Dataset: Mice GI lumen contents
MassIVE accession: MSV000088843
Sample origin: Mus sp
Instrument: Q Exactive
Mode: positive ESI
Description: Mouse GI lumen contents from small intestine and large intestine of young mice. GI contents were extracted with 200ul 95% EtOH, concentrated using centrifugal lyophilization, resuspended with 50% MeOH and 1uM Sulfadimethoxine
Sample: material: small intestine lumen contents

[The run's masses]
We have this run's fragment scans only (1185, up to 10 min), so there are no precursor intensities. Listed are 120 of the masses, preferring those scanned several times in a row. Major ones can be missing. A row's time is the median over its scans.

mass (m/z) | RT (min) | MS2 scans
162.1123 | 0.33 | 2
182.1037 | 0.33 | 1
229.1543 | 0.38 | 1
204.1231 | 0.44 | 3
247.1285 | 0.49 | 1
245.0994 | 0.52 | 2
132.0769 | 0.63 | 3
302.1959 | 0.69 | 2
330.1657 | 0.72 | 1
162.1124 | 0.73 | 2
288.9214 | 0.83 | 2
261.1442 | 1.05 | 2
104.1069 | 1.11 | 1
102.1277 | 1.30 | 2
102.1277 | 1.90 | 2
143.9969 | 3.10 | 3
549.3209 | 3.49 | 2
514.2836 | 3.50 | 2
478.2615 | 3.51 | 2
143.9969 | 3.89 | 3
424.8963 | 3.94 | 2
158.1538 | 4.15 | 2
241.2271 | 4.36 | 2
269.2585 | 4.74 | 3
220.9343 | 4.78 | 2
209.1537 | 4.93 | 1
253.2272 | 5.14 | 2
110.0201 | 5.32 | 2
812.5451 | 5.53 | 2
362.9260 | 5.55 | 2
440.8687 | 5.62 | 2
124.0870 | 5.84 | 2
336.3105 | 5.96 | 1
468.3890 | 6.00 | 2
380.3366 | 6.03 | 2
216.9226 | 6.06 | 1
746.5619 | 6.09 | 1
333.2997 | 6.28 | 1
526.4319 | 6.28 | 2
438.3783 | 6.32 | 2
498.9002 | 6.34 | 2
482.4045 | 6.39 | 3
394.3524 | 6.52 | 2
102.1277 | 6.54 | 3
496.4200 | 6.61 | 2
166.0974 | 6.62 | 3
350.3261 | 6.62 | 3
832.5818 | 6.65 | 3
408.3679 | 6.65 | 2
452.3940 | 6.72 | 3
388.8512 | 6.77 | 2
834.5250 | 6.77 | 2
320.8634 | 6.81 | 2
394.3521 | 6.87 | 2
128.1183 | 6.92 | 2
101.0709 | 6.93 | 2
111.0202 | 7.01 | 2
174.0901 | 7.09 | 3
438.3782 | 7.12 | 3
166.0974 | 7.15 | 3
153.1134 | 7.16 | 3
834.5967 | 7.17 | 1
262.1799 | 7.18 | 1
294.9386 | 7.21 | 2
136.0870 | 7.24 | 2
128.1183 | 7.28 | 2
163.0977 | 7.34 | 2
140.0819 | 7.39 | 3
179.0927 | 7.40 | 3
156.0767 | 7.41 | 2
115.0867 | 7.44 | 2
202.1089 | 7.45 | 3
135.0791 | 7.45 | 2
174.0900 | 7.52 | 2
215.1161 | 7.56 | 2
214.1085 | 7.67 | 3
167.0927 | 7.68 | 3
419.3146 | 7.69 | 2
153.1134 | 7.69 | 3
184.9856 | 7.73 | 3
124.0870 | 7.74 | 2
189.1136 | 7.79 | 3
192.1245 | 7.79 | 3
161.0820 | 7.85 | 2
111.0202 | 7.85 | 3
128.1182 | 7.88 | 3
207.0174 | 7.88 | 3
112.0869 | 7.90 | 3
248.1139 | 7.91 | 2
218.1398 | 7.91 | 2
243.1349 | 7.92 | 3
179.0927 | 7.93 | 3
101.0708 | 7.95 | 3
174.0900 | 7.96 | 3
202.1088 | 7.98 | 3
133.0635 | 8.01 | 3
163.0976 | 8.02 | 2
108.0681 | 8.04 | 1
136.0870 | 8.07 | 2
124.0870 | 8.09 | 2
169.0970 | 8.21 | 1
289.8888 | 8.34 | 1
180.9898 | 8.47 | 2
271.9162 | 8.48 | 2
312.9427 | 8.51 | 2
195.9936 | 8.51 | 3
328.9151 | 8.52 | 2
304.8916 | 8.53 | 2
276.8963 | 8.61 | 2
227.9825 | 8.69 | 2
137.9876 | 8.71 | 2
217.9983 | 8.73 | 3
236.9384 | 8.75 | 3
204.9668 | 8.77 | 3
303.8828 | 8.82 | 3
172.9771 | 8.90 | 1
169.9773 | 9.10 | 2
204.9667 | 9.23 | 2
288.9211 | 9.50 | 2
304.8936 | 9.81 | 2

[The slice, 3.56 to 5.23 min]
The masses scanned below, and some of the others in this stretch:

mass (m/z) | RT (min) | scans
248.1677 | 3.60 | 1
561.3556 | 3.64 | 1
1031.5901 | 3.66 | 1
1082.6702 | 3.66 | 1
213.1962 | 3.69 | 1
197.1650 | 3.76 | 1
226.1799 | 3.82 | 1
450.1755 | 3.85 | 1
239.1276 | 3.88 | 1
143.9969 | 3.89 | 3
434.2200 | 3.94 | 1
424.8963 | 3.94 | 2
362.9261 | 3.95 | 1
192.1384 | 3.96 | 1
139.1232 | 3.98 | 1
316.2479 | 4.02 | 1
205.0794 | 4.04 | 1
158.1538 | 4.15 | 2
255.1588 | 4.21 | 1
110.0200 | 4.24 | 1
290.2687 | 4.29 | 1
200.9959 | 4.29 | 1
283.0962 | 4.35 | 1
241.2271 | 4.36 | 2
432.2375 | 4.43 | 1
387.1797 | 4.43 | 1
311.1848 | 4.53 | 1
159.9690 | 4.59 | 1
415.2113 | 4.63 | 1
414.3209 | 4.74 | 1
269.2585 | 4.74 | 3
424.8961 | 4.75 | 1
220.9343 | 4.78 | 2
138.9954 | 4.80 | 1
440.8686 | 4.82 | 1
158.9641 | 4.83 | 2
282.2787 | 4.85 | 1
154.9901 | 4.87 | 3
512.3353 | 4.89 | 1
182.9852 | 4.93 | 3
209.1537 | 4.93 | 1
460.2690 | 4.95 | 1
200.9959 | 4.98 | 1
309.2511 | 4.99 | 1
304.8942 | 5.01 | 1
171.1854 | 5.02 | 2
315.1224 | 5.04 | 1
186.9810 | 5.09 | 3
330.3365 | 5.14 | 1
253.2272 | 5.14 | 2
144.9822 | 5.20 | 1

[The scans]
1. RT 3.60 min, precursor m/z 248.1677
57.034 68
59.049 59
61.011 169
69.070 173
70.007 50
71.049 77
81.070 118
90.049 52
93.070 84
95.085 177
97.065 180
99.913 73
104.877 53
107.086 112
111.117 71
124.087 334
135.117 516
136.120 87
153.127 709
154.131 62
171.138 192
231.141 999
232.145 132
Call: Composition C12H26NO2S+; not identified further. Estimated probability 0.93.
Assigned peaks:
  231.141 C12H23O2S+
  171.138 C10H19O2+
  153.127 C10H17O+
  135.117 C10H15+
  111.117 C8H15+
  107.086 C8H11+
  97.065 C6H9O+
  95.085 C7H11+
  93.070 C7H9+
  81.070 C6H9+
  71.049 C4H7O+
  69.070 C5H9+
  61.011 C2H5S+
  59.049 C3H7O+
  57.034 C3H5O+

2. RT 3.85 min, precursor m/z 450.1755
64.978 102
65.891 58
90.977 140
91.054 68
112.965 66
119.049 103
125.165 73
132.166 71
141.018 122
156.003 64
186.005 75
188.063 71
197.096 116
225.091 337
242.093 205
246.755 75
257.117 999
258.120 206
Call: C22H28NO9+; most likely C22H24O9 as [M+NH4]+. No structure assigned. Estimated probability 0.93.
Assigned peaks:
  257.117 C16H17O3+
  242.093 C15H14O3+•
  225.091 C15H13O2+
  197.096 C14H13O+
  141.018 C6H5O4+
  119.049 C8H7O+
  91.054 C7H7+

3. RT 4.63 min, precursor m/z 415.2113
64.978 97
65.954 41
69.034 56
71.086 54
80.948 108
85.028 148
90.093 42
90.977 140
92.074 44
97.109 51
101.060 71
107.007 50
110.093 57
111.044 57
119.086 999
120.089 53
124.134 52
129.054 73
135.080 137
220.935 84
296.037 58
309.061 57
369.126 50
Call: Composition C24H31O6+; not identified further. Estimated probability 0.97.
Assigned peaks:
  135.080 C9H11O+
  129.054 C6H9O3+
  119.086 C9H11+
  111.044 C6H7O2+
  101.060 C5H9O2+
  85.028 C4H5O2+
  71.086 C5H11+
  69.034 C4H5O+

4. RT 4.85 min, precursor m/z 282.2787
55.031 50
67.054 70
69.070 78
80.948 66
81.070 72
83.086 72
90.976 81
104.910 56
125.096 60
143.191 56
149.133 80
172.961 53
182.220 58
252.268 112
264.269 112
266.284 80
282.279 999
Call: Composition C18H36NO+; not identified further. Estimated probability 0.96.
Assigned peaks:
  282.279 C18H36NO+ (precursor)
  264.269 C18H34N+
  252.268 C17H34N+
  149.133 C11H17+
  125.096 C8H13O+
  83.086 C6H11+
  81.070 C6H9+
  69.070 C5H9+
  67.054 C5H7+

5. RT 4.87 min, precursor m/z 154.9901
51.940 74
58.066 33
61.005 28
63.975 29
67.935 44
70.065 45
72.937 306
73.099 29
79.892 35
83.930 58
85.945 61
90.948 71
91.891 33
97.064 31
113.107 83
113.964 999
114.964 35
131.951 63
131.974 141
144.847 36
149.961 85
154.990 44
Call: Reads as inorganic or metal-containing ion. Estimated probability 0.80.

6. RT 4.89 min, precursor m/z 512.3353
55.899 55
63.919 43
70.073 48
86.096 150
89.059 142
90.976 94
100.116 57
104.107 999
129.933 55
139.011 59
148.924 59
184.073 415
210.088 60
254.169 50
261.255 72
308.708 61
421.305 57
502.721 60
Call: Tentative composition C24H51NO8P+. This spectrum alone may not be enough to confirm it. Estimated probability 0.59.
Assigned peaks:
  184.073 C5H15NO4P+
  104.107 C5H14NO+
  89.059 C4H9O2+
  86.096 C5H12N+

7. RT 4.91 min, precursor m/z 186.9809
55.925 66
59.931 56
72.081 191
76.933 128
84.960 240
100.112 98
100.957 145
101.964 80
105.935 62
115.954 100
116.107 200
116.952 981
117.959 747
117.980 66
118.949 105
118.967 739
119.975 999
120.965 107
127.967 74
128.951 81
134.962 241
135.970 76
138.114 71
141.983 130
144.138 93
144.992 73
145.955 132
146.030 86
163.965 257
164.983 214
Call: Reads as inorganic or metal-containing ion. Estimated probability 0.80.

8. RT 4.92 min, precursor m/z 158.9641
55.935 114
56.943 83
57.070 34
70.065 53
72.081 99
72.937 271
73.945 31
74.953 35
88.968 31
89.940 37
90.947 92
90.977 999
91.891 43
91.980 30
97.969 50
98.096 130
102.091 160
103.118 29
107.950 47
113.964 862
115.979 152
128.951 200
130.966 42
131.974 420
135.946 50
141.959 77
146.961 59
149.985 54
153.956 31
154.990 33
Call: Reads as salt cluster ion. Estimated probability 0.80.

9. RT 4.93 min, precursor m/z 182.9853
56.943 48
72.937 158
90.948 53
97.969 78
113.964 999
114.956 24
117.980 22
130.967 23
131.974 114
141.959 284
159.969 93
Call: Reads as inorganic or metal-containing ion. Estimated probability 0.80.

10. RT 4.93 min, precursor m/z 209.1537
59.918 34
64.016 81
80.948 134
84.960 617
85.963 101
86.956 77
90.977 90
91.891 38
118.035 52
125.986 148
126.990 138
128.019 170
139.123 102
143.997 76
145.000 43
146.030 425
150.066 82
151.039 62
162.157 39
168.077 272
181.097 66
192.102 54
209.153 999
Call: Tentative composition C13H21O2+. This spectrum alone may not be enough to confirm it. Some main peaks are unassigned, so the spectrum may be mixed.

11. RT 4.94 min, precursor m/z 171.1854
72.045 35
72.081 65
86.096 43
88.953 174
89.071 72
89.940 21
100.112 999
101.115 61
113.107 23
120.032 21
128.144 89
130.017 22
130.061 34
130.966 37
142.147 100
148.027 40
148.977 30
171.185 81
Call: C10H23N2+; most likely C10H22N2 as [M+H]+. No structure assigned. Estimated probability 0.88.
Assigned peaks:
  171.185 C10H23N2+ (precursor)
  128.144 C8H18N+
  100.112 C6H14N+
  86.096 C5H12N+
  72.081 C4H10N+

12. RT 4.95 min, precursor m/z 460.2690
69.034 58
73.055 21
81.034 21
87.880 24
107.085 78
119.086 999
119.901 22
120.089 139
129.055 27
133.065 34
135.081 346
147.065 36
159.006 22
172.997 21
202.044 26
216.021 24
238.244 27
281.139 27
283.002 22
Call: Low-mass fragments fit 135.081 C9H11O+, 119.086 C9H11+, 107.085 C8H11+, 69.034 C4H5O+. Formula: undetermined. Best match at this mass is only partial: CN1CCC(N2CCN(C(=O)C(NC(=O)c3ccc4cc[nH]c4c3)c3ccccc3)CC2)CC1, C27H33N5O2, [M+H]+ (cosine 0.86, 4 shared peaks).

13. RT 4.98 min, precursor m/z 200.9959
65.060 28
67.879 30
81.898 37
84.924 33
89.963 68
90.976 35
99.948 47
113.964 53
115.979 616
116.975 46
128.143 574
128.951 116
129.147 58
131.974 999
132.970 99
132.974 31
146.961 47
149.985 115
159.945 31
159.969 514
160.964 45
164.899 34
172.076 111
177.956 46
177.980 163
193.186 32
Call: Reads as inorganic or metal-containing ion. Estimated probability 0.80.

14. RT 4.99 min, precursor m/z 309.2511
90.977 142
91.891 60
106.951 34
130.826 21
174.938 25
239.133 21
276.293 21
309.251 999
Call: Tentative composition C16H34N2NaO2+. Another ion of the same compound would help confirm this.

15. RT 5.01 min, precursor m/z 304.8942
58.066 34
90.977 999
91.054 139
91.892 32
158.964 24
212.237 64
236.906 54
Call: Reads as inorganic or metal-containing ion. A better scan would help confirm this. Estimated probability 0.78.

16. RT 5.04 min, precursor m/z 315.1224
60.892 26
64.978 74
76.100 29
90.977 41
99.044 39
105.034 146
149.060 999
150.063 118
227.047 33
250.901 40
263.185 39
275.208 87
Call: C18H19O5+; most likely C18H18O5 as [M+H]+. No structure assigned. A better scan would help confirm this. Estimated probability 0.83.
Structure candidates for C18H18O5 [M+H]+, most likely first:
  Diethylene glycol dibenzoate, O=C(OCCOCCOC(=O)c1ccccc1)c1ccccc1, p=26%
  something else, p=74%
Assigned peaks:
  149.060 C9H9O2+
  105.034 C7H5O+

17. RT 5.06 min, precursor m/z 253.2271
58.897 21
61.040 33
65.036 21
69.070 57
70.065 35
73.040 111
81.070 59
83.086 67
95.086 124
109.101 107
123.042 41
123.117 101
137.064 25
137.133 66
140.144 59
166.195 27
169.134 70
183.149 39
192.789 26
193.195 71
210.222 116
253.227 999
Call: Tentative composition C15H29N2O+. Estimated probability 0.88.
Assigned peaks:
  253.227 C15H29N2O+ (precursor)
  210.222 C14H28N+
  193.195 C14H25+
  183.149 C10H19N2O+
  169.134 C9H17N2O+
  140.144 C9H18N+
  137.133 C10H17+
  123.117 C9H15+
  109.101 C8H13+
  95.086 C7H11+
  83.086 C6H11+
  81.070 C6H9+
  73.040 C2H5N2O+
  70.065 C4H8N+
  69.070 C5H9+

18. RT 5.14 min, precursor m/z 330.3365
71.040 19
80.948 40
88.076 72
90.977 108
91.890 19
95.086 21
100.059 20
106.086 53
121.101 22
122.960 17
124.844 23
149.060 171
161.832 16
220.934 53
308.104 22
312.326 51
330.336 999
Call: Composition C20H44NO2+; not identified further.

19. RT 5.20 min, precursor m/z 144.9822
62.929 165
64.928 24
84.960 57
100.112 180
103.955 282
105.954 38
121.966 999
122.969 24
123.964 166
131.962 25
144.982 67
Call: Reads as inorganic or metal-containing ion. Estimated probability 0.80.

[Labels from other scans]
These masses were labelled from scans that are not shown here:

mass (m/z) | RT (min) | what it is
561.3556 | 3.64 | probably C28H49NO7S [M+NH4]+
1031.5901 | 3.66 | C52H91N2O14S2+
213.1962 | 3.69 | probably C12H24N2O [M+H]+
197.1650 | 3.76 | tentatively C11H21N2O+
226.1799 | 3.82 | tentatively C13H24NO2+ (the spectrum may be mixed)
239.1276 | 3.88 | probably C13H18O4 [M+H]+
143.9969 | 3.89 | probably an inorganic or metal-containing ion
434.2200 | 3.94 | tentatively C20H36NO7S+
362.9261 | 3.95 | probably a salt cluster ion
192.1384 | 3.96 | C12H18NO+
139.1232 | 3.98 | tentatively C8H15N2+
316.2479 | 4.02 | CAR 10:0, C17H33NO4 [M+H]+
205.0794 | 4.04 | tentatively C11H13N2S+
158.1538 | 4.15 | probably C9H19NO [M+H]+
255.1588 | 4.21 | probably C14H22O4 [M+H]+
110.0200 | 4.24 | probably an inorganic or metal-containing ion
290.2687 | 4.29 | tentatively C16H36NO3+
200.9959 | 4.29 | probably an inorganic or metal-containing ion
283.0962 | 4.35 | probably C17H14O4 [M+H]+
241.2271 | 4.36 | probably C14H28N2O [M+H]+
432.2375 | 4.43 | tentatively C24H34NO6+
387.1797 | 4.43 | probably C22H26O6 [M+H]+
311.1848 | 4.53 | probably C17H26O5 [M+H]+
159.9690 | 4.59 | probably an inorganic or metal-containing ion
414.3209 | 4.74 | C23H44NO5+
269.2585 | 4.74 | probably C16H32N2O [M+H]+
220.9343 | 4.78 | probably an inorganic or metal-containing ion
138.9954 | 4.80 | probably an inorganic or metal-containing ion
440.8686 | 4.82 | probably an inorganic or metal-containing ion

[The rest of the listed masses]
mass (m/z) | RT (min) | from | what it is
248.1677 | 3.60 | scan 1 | C12H26NO2S+
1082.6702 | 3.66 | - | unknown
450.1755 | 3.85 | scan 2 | probably C22H24O9 [M+NH4]+
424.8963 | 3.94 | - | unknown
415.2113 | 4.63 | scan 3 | C24H31O6+
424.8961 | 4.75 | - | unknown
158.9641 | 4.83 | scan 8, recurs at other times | probably a salt cluster ion (perhaps background, or a peak's tail)
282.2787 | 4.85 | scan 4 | C18H36NO+
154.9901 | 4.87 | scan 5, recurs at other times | probably an inorganic or metal-containing ion (perhaps background, or a peak's tail)
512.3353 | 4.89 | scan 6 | tentatively C24H51NO8P+
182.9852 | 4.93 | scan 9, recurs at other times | probably an inorganic or metal-containing ion (perhaps background, or a peak's tail)
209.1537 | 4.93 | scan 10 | tentatively C13H21O2+ (the spectrum may be mixed)
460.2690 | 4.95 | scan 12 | unknown
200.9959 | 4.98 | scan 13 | probably an inorganic or metal-containing ion
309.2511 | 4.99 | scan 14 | tentatively C16H34N2NaO2+
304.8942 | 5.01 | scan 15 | probably an inorganic or metal-containing ion
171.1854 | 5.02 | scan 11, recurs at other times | probably C10H22N2 [M+H]+ (perhaps background, or a peak's tail)
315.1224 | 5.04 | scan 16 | probably C18H18O5 [M+H]+
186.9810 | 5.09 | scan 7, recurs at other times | probably an inorganic or metal-containing ion (perhaps background, or a peak's tail)
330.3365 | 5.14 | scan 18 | probably C20H44NO2+
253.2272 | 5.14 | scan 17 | tentatively C15H29N2O+
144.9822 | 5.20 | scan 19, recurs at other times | probably an inorganic or metal-containing ion (perhaps background, or a peak's tail)